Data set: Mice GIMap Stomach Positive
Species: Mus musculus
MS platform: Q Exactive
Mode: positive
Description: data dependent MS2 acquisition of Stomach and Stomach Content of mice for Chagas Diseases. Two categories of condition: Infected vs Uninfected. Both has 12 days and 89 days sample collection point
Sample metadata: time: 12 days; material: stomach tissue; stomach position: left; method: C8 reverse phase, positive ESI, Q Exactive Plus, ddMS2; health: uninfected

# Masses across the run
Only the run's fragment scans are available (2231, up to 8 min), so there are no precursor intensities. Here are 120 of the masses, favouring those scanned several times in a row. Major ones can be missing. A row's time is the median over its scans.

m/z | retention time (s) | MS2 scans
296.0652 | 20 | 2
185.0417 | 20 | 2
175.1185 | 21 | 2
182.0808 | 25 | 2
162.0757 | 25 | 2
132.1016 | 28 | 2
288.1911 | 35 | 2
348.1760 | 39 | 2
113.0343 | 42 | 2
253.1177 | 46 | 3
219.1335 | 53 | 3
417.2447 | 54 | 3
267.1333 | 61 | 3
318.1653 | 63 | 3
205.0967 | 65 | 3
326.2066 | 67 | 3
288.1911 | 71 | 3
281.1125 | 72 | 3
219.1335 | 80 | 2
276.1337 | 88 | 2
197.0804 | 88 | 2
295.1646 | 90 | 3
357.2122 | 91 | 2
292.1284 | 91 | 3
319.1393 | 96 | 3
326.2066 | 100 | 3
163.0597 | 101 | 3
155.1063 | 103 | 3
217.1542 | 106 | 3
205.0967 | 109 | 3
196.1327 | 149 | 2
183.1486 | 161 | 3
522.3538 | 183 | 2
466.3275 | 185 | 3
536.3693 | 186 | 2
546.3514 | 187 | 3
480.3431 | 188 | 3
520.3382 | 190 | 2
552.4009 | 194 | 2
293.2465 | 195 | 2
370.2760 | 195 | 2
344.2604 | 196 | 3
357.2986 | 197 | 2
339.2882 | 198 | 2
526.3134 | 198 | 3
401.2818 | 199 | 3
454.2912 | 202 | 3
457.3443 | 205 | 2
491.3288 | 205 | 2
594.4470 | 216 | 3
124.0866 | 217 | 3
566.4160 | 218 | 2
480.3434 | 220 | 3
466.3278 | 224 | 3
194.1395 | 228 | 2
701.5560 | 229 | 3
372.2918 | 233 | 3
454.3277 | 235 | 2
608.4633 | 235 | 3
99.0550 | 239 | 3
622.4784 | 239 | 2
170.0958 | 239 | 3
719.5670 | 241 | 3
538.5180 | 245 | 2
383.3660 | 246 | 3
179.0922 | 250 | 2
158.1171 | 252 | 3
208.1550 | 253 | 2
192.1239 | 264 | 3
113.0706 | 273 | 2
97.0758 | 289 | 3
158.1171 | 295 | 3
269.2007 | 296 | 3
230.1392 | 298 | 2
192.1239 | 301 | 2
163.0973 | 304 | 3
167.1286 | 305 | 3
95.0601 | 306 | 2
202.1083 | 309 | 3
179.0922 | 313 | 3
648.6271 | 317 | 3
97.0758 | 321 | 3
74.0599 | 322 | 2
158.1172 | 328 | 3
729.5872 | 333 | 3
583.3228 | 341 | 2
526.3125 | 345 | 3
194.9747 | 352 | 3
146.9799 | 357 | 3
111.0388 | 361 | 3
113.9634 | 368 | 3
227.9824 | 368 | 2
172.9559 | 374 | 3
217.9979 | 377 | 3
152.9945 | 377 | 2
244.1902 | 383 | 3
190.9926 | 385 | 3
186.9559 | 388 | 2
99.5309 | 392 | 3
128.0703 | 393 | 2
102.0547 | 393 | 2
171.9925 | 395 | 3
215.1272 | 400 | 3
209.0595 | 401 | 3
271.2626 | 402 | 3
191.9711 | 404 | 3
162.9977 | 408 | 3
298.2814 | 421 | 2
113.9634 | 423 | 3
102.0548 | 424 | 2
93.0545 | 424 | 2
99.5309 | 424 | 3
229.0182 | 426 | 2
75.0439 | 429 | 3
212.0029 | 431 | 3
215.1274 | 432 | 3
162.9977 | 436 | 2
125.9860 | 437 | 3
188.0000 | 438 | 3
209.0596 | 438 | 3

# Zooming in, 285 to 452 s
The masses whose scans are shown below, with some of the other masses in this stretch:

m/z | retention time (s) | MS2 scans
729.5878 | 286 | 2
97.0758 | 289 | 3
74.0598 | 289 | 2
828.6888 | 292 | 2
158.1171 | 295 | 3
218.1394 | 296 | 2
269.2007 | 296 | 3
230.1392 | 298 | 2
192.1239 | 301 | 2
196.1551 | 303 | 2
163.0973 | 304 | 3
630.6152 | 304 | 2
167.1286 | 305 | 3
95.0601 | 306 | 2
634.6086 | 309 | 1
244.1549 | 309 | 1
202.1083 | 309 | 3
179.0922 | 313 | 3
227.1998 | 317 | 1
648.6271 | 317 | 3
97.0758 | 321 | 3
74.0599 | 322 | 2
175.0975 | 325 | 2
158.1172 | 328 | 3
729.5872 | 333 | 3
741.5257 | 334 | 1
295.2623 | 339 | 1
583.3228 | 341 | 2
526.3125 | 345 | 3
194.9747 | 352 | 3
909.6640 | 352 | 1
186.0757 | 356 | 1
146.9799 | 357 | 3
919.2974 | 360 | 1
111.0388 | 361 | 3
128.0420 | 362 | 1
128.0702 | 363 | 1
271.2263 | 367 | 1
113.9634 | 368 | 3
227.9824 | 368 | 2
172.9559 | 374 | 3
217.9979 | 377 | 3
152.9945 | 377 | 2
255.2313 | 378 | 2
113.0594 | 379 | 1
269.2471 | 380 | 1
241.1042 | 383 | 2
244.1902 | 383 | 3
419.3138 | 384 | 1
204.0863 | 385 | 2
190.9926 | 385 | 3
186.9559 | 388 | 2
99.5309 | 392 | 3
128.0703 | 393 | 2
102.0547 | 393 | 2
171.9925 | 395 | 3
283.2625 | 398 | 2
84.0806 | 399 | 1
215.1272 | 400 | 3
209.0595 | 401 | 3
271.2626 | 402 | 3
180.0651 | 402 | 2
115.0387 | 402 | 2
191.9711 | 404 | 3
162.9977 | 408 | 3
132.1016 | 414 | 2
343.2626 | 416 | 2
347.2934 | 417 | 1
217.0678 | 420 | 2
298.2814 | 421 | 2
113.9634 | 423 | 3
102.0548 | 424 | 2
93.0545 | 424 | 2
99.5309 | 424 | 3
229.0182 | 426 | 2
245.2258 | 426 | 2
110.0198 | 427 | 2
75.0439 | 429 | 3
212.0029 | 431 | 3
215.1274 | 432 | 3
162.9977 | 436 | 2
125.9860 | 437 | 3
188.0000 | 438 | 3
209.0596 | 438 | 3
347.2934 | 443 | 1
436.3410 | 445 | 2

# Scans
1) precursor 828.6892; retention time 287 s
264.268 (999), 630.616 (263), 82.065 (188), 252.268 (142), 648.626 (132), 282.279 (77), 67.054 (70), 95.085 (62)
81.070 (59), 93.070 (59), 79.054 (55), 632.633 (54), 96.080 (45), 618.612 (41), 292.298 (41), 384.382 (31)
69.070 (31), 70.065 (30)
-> Likely formula C48H93NO9 ([M+H]+, ion C48H94NO9+). (p = 0.99).
Peak formulas, by exact mass: m/z 648.626 C42H82NO3+; m/z 632.633 C42H82NO2+; m/z 630.616 C42H80NO2+; m/z 292.298 C20H38N+; m/z 282.279 C18H36NO+; m/z 264.268 C18H34N+; m/z 252.268 C17H34N+; m/z 96.080 C6H10N+; m/z 95.085 C7H11+; m/z 93.070 C7H9+; m/z 82.065 C5H8N+; m/z 81.070 C6H9+; m/z 79.054 C6H7+; m/z 67.054 C5H7+

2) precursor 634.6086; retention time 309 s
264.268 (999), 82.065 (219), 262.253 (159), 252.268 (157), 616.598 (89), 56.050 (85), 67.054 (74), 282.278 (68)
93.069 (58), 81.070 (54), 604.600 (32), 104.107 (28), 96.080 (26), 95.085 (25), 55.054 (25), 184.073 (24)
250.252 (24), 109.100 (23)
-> Lipid: Cer 18:1;O2/23:1 (C41H79NO3, [M+H]+). Double-bond positions are not determined.
Peak formulas, by exact mass: m/z 282.278 C18H36NO+; m/z 264.268 C18H34N+; m/z 262.253 C18H32N+; m/z 252.268 C17H34N+; m/z 93.069 C7H9+; m/z 82.065 C5H8N+; m/z 81.070 C6H9+; m/z 67.054 C5H7+; m/z 56.050 C3H6N+

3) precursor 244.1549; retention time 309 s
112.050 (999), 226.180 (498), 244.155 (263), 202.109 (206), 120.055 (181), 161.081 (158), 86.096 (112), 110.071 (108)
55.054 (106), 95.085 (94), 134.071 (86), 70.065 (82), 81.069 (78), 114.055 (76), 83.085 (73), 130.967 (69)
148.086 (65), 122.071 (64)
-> Neutral losses: C3H6 to 202.109. By mass alone: 148.086 C8H10N3+, 134.071 C7H8N3+, 122.071 C6H8N3+, 120.055 C6H6N3+, 114.055 C5H8NO2+, 110.071 C5H8N3+, 95.085 C7H11+, 86.096 C5H12N+, 83.085 C6H11+, 81.069 C6H9+, 70.065 C4H8N+, 55.054 C4H7+.

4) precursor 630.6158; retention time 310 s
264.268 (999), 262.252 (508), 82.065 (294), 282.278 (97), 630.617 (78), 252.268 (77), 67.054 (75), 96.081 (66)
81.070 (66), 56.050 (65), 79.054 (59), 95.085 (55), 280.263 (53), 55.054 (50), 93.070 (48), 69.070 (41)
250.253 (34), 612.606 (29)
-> [M+H-H2O]+ of Cer 42:2;O2, C42H81NO3 (rule-based lipid annotation).
Peak formulas, by exact mass: m/z 630.617 C42H80NO2+ (precursor); m/z 282.278 C18H36NO+; m/z 280.263 C18H34NO+; m/z 264.268 C18H34N+; m/z 262.252 C18H32N+; m/z 252.268 C17H34N+; m/z 96.081 C6H10N+; m/z 95.085 C7H11+; m/z 93.070 C7H9+; m/z 82.065 C5H8N+; m/z 81.070 C6H9+; m/z 79.054 C6H7+; m/z 69.070 C5H9+; m/z 67.054 C5H7+; m/z 56.050 C3H6N+; m/z 55.054 C4H7+

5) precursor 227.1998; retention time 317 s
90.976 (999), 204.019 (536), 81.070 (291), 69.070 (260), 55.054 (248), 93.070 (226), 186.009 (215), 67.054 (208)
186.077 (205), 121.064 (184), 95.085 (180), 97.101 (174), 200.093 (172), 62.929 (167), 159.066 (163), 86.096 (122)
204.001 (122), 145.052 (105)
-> By mass alone: 97.101 C7H13+, 95.085 C7H11+, 81.070 C6H9+, 69.070 C5H9+, 67.054 C5H7+, 55.054 C4H7+.

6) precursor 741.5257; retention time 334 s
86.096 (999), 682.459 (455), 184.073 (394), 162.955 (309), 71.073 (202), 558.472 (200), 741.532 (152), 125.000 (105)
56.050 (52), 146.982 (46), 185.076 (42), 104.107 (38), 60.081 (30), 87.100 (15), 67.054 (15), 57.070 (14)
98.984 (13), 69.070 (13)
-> By mass alone: 86.096 C5H12N+, 56.050 C3H6N+.

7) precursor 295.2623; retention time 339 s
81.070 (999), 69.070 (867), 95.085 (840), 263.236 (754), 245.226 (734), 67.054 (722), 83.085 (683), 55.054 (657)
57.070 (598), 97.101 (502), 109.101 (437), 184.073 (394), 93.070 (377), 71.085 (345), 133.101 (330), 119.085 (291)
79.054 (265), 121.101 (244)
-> C19H36O3, seen as [M+H-H2O]+: FA 18:1;O methyl ester.
Peak formulas, by exact mass: m/z 263.236 C18H31O+; m/z 245.226 C18H29+; m/z 133.101 C10H13+; m/z 121.101 C9H13+; m/z 119.085 C9H11+; m/z 109.101 C8H13+; m/z 97.101 C7H13+; m/z 95.085 C7H11+; m/z 93.070 C7H9+; m/z 83.085 C6H11+; m/z 81.070 C6H9+; m/z 79.054 C6H7+; m/z 71.085 C5H11+; m/z 69.070 C5H9+; m/z 67.054 C5H7+; m/z 57.070 C4H9+; m/z 55.054 C4H7+

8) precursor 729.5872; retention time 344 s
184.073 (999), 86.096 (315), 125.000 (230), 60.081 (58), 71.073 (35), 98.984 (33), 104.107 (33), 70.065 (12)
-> Lipid: SM 36:2;O2 (C41H81N2O6P, [M+H]+).
Peak formulas, by exact mass: m/z 184.073 C5H15NO4P+; m/z 125.000 C2H6O4P+; m/z 86.096 C5H12N+; m/z 60.081 C3H10N+

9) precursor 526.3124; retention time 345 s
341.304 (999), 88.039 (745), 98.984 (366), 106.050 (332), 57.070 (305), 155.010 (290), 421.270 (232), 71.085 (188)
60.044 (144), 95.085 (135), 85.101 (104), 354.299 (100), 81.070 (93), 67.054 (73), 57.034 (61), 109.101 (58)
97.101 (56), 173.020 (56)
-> [M+H]+ of LPS 18:0, C24H48NO9P. (p = 0.95).
Peak formulas, by exact mass: m/z 421.270 C21H42O6P+; m/z 354.299 C21H40NO3+; m/z 341.304 C21H41O3+; m/z 173.020 C3H10O6P+; m/z 155.010 C3H8O5P+; m/z 109.101 C8H13+; m/z 106.050 C3H8NO3+; m/z 98.984 H4O4P+; m/z 97.101 C7H13+; m/z 95.085 C7H11+; m/z 88.039 C3H6NO2+; m/z 85.101 C6H13+; m/z 81.070 C6H9+; m/z 71.085 C5H11+; m/z 67.054 C5H7+; m/z 60.044 C2H6NO+; m/z 57.070 C4H9+; m/z 57.034 C3H5O+

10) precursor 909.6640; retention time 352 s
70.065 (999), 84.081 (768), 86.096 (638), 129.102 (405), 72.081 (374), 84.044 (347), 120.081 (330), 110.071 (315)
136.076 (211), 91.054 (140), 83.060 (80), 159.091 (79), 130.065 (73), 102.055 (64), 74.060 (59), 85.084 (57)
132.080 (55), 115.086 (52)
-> By mass alone: 159.091 C10H11N2+, 136.076 C8H10NO+, 132.080 C9H10N+, 130.065 C9H8N+, 129.102 C6H13N2O+, 120.081 C8H10N+, 115.086 C5H11N2O+, 110.071 C5H8N3+, 102.055 C4H8NO2+, 91.054 C7H7+, 86.096 C5H12N+, 84.081 C5H10N+, 84.044 C4H6NO+, 83.060 C4H7N2+, 74.060 C3H8NO+, 72.081 C4H10N+, 70.065 C4H8N+. Commonly read as 136.076 (tyrosine immonium), 120.081 (phenylalanine immonium), 110.071 (histidine immonium), though other structures fit.

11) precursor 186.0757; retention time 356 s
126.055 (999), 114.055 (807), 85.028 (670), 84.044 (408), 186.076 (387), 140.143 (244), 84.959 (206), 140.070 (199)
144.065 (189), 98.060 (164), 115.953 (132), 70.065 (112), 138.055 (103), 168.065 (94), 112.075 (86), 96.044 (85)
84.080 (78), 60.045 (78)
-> Composition C8H12NO4+; not identified further. (p = 1.00).
Peak formulas, by exact mass: m/z 186.076 C8H12NO4+ (precursor); m/z 168.065 C8H10NO3+; m/z 144.065 C6H10NO3+; m/z 140.070 C7H10NO2+; m/z 138.055 C7H8NO2+; m/z 126.055 C6H8NO2+; m/z 114.055 C5H8NO2+; m/z 112.075 C6H10NO+; m/z 98.060 C5H8NO+; m/z 96.044 C5H6NO+; m/z 85.028 C4H5O2+; m/z 84.080 C5H10N+; m/z 84.044 C4H6NO+; m/z 70.065 C4H8N+; m/z 60.045 C2H6NO+

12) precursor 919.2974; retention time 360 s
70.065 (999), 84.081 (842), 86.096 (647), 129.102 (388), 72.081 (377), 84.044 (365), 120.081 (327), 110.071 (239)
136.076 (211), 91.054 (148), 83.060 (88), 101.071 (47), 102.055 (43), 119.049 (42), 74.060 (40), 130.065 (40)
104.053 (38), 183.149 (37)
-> By mass alone: 136.076 C8H10NO+, 129.102 C6H13N2O+, 120.081 C8H10N+, 110.071 C5H8N3+, 91.054 C7H7+, 86.096 C5H12N+, 84.081 C5H10N+, 84.044 C4H6NO+, 83.060 C4H7N2+, 72.081 C4H10N+, 70.065 C4H8N+. Commonly read as 136.076 (tyrosine immonium), 120.081 (phenylalanine immonium), 110.071 (histidine immonium), though other structures fit.

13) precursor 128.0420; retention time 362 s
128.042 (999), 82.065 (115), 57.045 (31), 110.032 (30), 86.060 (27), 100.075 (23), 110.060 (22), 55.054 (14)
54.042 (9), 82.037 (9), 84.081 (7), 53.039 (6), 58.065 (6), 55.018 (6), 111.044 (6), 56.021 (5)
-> Neutral losses: H2O to 110.032. By mass alone: 82.065 C5H8N+, 57.045 C2H5N2+, 55.054 C4H7+, 53.039 C4H5+.

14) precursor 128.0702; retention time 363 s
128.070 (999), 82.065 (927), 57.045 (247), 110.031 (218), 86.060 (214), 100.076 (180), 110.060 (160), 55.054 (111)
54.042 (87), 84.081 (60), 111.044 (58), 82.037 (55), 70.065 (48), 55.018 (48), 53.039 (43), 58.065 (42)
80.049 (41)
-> Composition C6H10NO2+; not identified further. (p = 1.00).
Peak formulas, by exact mass: m/z 128.070 C6H10NO2+ (precursor); m/z 111.044 C6H7O2+; m/z 110.060 C6H8NO+; m/z 100.076 C5H10NO+; m/z 86.060 C4H8NO+; m/z 84.081 C5H10N+; m/z 82.065 C5H8N+; m/z 80.049 C5H6N+; m/z 70.065 C4H8N+; m/z 58.065 C3H8N+; m/z 55.054 C4H7+; m/z 55.018 C3H3O+; m/z 53.039 C4H5+

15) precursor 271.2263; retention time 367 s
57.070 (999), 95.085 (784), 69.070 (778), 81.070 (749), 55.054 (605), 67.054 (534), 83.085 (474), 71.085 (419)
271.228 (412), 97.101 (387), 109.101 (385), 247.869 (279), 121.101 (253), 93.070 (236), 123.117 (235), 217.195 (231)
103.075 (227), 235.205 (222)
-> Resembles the [M+H-H2O]+ spectrum of MG 18:1 (m/z 339.2894); the precursor differs by -C5H8. Ion formula C16H31O3+. The scaffold is a hypothesis.
Peak formulas, by exact mass: m/z 271.228 C16H31O3+ (precursor); m/z 123.117 C9H15+; m/z 121.101 C9H13+; m/z 109.101 C8H13+; m/z 97.101 C7H13+; m/z 95.085 C7H11+; m/z 93.070 C7H9+; m/z 83.085 C6H11+; m/z 81.070 C6H9+; m/z 71.085 C5H11+; m/z 69.070 C5H9+; m/z 67.054 C5H7+; m/z 57.070 C4H9+; m/z 55.054 C4H7+

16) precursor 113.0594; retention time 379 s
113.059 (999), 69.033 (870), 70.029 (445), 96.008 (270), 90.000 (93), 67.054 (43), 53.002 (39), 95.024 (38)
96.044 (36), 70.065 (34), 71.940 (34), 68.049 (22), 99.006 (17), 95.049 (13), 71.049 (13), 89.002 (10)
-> Composition C6H9O2+; not identified further. (p = 0.99).
Ranked candidates for C6H10O3 [M+H-H2O]+: (Hydroxyethyl)methacrylate, C=C(C)C(=O)OCCO: 49%; other: 51%
Peak formulas, by exact mass: m/z 113.059 C6H9O2+ (precursor); m/z 69.033 C4H5O+; m/z 67.054 C5H7+; m/z 53.002 C3HO+

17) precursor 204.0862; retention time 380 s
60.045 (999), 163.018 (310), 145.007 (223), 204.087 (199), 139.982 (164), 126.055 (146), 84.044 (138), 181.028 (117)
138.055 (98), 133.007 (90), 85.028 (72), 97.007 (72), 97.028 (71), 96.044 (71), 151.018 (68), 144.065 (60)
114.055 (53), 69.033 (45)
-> Composition C8H14NO5+; not identified further. (p = 0.94).
Ranked candidates: N-Acetyl-glucopyranosylamine, CC(=O)NC1OC(CO)C(O)C(O)C1O as [M+H-H2O]+: 18%; N-acetylglucosamine, CC(=O)NC1C(O)OC(CO)C(O)C1O as [M+H-H2O]+: 6%; CC(=O)NC1C(O)C2COC(O2)C1O as [M+H]+: 6%; other: 70%
Peak formulas, by exact mass: m/z 204.087 C8H14NO5+ (precursor); m/z 144.065 C6H10NO3+; m/z 138.055 C7H8NO2+; m/z 126.055 C6H8NO2+; m/z 114.055 C5H8NO2+; m/z 97.028 C5H5O2+; m/z 96.044 C5H6NO+; m/z 85.028 C4H5O2+; m/z 84.044 C4H6NO+; m/z 69.033 C4H5O+; m/z 60.045 C2H6NO+

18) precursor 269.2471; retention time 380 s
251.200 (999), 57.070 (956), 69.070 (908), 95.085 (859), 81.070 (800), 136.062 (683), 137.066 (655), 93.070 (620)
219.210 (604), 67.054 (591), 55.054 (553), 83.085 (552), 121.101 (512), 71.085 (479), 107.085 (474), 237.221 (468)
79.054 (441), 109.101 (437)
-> Likely formula C17H32O2 ([M+H]+, ion C17H33O2+). (p = 0.74). Class: Fatty Acyls.
Peak formulas, by exact mass: m/z 237.221 C16H29O+; m/z 219.210 C16H27+; m/z 121.101 C9H13+; m/z 109.101 C8H13+; m/z 107.085 C8H11+; m/z 95.085 C7H11+; m/z 93.070 C7H9+; m/z 83.085 C6H11+; m/z 81.070 C6H9+; m/z 79.054 C6H7+; m/z 71.085 C5H11+; m/z 69.070 C5H9+; m/z 67.054 C5H7+; m/z 57.070 C4H9+; m/z 55.054 C4H7+

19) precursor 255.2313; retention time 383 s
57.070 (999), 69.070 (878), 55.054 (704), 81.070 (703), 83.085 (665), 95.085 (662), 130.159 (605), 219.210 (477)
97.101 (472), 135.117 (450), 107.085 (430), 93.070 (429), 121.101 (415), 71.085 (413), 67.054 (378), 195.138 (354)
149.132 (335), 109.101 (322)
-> Composition C16H31O2+; not identified further. (p = 1.00).
Peak formulas, by exact mass: m/z 219.210 C16H27+; m/z 135.117 C10H15+; m/z 121.101 C9H13+; m/z 109.101 C8H13+; m/z 107.085 C8H11+; m/z 97.101 C7H13+; m/z 95.085 C7H11+; m/z 93.070 C7H9+; m/z 83.085 C6H11+; m/z 81.070 C6H9+; m/z 71.085 C5H11+; m/z 69.070 C5H9+; m/z 67.054 C5H7+; m/z 57.070 C4H9+; m/z 55.054 C4H7+

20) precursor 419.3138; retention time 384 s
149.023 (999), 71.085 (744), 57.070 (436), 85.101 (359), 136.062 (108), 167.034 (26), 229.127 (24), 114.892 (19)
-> Composition C26H43O4+; not identified further. (p = 1.00). Class: Benzene and substituted derivatives.
Peak formulas, by exact mass: m/z 149.023 C8H5O3+; m/z 85.101 C6H13+; m/z 71.085 C5H11+; m/z 57.070 C4H9+

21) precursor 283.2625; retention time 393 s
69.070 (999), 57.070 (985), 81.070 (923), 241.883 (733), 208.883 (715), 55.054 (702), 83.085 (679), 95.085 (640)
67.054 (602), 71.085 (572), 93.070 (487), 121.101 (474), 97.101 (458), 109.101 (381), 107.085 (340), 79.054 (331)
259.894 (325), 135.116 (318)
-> C18H34O2, [M+H]+: FA 18:1 or an isomer (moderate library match).
Peak formulas, by exact mass: m/z 135.116 C10H15+; m/z 121.101 C9H13+; m/z 109.101 C8H13+; m/z 107.085 C8H11+; m/z 97.101 C7H13+; m/z 95.085 C7H11+; m/z 93.070 C7H9+; m/z 83.085 C6H11+; m/z 81.070 C6H9+; m/z 79.054 C6H7+; m/z 71.085 C5H11+; m/z 69.070 C5H9+; m/z 67.054 C5H7+; m/z 57.070 C4H9+; m/z 55.054 C4H7+

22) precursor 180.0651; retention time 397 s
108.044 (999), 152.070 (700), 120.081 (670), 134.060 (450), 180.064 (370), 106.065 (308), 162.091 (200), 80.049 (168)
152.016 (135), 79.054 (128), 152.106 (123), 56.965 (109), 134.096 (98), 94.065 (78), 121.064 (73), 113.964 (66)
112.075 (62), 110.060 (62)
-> Composition C9H10NO3+; not identified further. (p = 1.00).
Ranked candidates: alapyridaine, CC(C(=O)[O-])[n+]1cc(O)ccc1CO as [M+H-H2O]+: 4%; 2-[2-formyl-5-(hydroxymethyl)pyrrol-1-yl]propanoic acid, CC(C(=O)O)n1c(C=O)ccc1CO as [M+H-H2O]+ (in silico): 4%; CC1C(=O)OCc2ccc(C=O)n21 as [M+H]+: 3%; other: 89%
Peak formulas, by exact mass: m/z 180.064 C9H10NO3+ (precursor); m/z 152.070 C8H10NO2+; m/z 134.060 C8H8NO+; m/z 121.064 C8H9O+; m/z 110.060 C6H8NO+; m/z 108.044 C6H6NO+; m/z 106.065 C7H8N+; m/z 94.065 C6H8N+; m/z 80.049 C5H6N+; m/z 79.054 C6H7+

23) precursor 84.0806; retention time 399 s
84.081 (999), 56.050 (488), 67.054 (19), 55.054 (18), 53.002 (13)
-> Composition C5H10N+; not identified further. (p = 1.00).
Ranked candidates: Prolinol, OCC1CCCN1 as [M+H-H2O]+: 21%; piperidin-3-ol, OC1CCCNC1 as [M+H-H2O]+: 10%; Tetrahydropyridine, C1=CNCCC1 as [M+H]+: 5%; other: 64%
Peak formulas, by exact mass: m/z 84.081 C5H10N+ (precursor); m/z 56.050 C3H6N+

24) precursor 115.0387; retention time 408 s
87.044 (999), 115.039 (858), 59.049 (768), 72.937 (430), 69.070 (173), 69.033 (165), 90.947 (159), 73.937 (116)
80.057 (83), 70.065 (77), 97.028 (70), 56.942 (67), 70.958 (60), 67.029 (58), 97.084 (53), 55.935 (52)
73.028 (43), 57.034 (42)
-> Composition C5H7O3+; not identified further. May be an in-source fragment. (p = 0.98).
Peak formulas, by exact mass: m/z 115.039 C5H7O3+ (precursor); m/z 97.028 C5H5O2+; m/z 87.044 C4H7O2+; m/z 73.028 C3H5O2+; m/z 69.033 C4H5O+; m/z 59.049 C3H7O+; m/z 57.034 C3H5O+

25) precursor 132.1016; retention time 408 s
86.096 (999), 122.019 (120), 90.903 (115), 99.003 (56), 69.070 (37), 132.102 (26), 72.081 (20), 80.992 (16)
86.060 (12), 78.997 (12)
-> Likely formula C6H13NO2 ([M+H]+, ion C6H14NO2+). (p = 0.99).
Ranked candidates for C6H13NO2 [M+H]+: Leucine, CC(C)CC(N)C(=O)O: 30%; Isoleucine, CCC(C)C(N)C(=O)O: 13%; Norleucine, CCCCC(N)C(=O)O: 3%; other: 54%
Peak formulas, by exact mass: m/z 132.102 C6H14NO2+ (precursor); m/z 86.096 C5H12N+

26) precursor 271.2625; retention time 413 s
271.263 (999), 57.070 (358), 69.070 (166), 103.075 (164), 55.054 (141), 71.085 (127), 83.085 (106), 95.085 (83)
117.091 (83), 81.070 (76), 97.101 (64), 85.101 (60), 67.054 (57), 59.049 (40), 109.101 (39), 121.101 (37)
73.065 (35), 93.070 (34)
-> Likely formula C17H34O2 ([M+H]+, ion C17H35O2+). (p = 0.99).
Ranked candidates for C17H34O2 [M+H]+: Methyl hexadecanoate, CCCCCCCCCCCCCCCC(=O)OC: 19%; other: 81%
Peak formulas, by exact mass: m/z 271.263 C17H35O2+ (precursor); m/z 121.101 C9H13+; m/z 117.091 C6H13O2+; m/z 109.101 C8H13+; m/z 103.075 C5H11O2+; m/z 97.101 C7H13+; m/z 95.085 C7H11+; m/z 93.070 C7H9+; m/z 85.101 C6H13+; m/z 83.085 C6H11+; m/z 81.070 C6H9+; m/z 73.065 C4H9O+; m/z 71.085 C5H11+; m/z 69.070 C5H9+; m/z 67.054 C5H7+; m/z 59.049 C3H7O+; m/z 57.070 C4H9+; m/z 55.054 C4H7+

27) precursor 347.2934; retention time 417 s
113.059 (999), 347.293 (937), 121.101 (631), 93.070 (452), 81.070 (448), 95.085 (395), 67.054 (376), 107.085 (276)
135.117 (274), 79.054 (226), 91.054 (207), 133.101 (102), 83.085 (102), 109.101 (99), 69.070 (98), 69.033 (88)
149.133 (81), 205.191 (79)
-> Composition C23H39O2+; not identified further. (p = 0.99).
Peak formulas, by exact mass: m/z 347.293 C23H39O2+ (precursor); m/z 149.133 C11H17+; m/z 135.117 C10H15+; m/z 133.101 C10H13+; m/z 121.101 C9H13+; m/z 113.059 C6H9O2+; m/z 109.101 C8H13+; m/z 107.085 C8H11+; m/z 95.085 C7H11+; m/z 93.070 C7H9+; m/z 91.054 C7H7+; m/z 83.085 C6H11+; m/z 81.070 C6H9+; m/z 79.054 C6H7+; m/z 69.070 C5H9+; m/z 69.033 C4H5O+; m/z 67.054 C5H7+

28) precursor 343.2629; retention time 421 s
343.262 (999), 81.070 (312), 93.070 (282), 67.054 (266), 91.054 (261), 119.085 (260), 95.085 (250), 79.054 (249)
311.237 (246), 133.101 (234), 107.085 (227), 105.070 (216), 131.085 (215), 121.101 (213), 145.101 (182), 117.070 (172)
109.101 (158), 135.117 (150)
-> Composition C23H35O2+; not identified further. (p = 1.00).
Peak formulas, by exact mass: m/z 343.262 C23H35O2+ (precursor); m/z 311.237 C22H31O+; m/z 145.101 C11H13+; m/z 135.117 C10H15+; m/z 133.101 C10H13+; m/z 131.085 C10H11+; m/z 121.101 C9H13+; m/z 119.085 C9H11+; m/z 117.070 C9H9+; m/z 109.101 C8H13+; m/z 107.085 C8H11+; m/z 105.070 C8H9+; m/z 95.085 C7H11+; m/z 93.070 C7H9+; m/z 91.054 C7H7+; m/z 81.070 C6H9+; m/z 79.054 C6H7+; m/z 67.054 C5H7+

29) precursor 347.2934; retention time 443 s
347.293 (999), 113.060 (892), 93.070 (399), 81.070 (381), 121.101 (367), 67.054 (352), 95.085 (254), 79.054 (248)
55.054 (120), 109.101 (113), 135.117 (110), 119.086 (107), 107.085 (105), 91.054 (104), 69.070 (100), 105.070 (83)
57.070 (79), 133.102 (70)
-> Composition C23H39O2+; not identified further. (p = 0.99).
Peak formulas, by exact mass: m/z 347.293 C23H39O2+ (precursor); m/z 135.117 C10H15+; m/z 133.102 C10H13+; m/z 121.101 C9H13+; m/z 119.086 C9H11+; m/z 113.060 C6H9O2+; m/z 109.101 C8H13+; m/z 107.085 C8H11+; m/z 105.070 C8H9+; m/z 95.085 C7H11+; m/z 93.070 C7H9+; m/z 91.054 C7H7+; m/z 81.070 C6H9+; m/z 79.054 C6H7+; m/z 69.070 C5H9+; m/z 67.054 C5H7+; m/z 57.070 C4H9+; m/z 55.054 C4H7+

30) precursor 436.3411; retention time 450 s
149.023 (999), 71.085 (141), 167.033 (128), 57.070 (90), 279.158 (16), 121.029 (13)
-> Likely formula C26H42O4 ([M+NH4]+, ion C26H46NO4+). (p = 0.93). Class: Benzene and substituted derivatives.
Ranked candidates for C26H42O4 [M+NH4]+: Dinonyl phthalate, CCCCCCCCCOC(=O)c1ccccc1C(=O)OCCCCCCCCC: 11%; Octyl decyl phthalate, CCCCCCCCCCOC(=O)c1ccccc1C(=O)OCCCCCCCC: 5%; 1-O-heptyl 2-O-undecyl benzene-1,2-dicarboxylate, CCCCCCCCCCCOC(=O)c1ccccc1C(=O)OCCCCCCC: 4%; bis(2-ethylheptyl) benzene-1,2-dicarboxylate, CCCCCC(CC)COC(=O)c1ccccc1C(=O)OCC(CC)CCCCC: 3%; other: 77%
Peak formulas, by exact mass: m/z 167.033 C8H7O4+; m/z 149.023 C8H5O3+; m/z 71.085 C5H11+; m/z 57.070 C4H9+

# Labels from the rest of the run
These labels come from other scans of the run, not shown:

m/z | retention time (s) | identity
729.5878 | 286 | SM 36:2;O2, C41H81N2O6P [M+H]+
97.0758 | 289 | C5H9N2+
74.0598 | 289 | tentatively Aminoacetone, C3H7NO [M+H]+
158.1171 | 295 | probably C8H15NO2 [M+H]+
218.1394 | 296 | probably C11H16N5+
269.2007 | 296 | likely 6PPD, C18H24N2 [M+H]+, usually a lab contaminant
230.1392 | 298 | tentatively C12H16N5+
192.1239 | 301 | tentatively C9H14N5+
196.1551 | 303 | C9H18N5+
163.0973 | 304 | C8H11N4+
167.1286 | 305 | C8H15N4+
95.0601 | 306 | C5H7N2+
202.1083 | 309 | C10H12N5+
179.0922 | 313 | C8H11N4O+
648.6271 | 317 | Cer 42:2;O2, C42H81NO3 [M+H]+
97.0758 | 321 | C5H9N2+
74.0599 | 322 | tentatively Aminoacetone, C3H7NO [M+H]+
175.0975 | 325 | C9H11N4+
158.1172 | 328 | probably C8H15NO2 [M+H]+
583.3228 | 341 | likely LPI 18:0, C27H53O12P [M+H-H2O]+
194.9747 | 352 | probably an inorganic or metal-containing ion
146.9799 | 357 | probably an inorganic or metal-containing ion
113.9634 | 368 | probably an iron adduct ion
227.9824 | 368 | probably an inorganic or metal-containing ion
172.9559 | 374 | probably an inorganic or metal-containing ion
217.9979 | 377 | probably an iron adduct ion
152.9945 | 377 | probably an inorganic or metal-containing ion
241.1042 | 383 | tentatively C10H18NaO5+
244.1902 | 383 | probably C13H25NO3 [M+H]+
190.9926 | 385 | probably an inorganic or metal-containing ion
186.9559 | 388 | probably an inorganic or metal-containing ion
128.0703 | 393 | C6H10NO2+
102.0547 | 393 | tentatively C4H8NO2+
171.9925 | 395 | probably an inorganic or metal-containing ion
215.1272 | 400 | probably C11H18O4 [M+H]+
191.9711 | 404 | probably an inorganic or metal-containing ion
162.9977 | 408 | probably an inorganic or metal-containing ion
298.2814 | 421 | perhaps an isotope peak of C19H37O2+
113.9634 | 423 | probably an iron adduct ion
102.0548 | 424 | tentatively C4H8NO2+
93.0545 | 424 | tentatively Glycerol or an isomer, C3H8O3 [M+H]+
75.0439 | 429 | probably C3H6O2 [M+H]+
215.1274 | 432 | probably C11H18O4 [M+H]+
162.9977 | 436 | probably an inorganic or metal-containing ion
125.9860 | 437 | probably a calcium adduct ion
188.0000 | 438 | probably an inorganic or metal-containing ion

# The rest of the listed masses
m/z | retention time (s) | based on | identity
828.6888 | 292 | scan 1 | probably C48H93NO9 [M+H]+
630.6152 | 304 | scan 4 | Cer 42:2;O2, C42H81NO3 [M+H-H2O]+
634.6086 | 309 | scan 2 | Cer 18:1;O2/23:1, C41H79NO3 [M+H]+
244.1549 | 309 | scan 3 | unknown
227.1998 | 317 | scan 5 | unknown
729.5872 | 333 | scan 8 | SM 36:2;O2, C41H81N2O6P [M+H]+
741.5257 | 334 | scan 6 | unknown
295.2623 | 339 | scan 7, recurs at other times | putatively FA 18:1;O methyl ester, C19H36O3 [M+H-H2O]+ (perhaps background, or a peak's tail)
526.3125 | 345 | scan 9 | LPS 18:0, C24H48NO9P [M+H]+
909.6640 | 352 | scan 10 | unknown
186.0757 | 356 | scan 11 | C8H12NO4+
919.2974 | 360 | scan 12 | unknown
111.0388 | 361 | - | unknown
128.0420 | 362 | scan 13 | unknown
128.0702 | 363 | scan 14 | C6H10NO2+
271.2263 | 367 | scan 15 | C16H31O3+
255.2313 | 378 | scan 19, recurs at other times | C16H31O2+ (perhaps background, or a peak's tail)
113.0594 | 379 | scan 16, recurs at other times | C6H9O2+ (perhaps background, or a peak's tail)
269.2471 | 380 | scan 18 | probably C17H32O2 [M+H]+
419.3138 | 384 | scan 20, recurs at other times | C26H43O4+ (perhaps background, or a peak's tail)
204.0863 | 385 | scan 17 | C8H14NO5+
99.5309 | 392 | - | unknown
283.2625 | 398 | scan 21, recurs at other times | tentatively FA 18:1 or an isomer, C18H34O2 [M+H]+ (perhaps background, or a peak's tail)
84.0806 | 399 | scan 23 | C5H10N+
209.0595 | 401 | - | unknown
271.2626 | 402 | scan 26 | probably C17H34O2 [M+H]+
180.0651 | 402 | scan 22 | C9H10NO3+
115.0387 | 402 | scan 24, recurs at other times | C5H7O3+ (perhaps background, or a peak's tail)
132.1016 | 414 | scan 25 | probably C6H13NO2 [M+H]+
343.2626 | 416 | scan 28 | C23H35O2+
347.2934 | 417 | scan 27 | C23H39O2+
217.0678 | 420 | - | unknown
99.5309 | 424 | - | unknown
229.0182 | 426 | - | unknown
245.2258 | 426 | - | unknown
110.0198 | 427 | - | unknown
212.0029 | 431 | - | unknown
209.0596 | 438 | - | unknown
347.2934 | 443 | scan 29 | C23H39O2+
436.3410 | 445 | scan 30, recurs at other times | probably C26H42O4 [M+NH4]+ (perhaps background, or a peak's tail)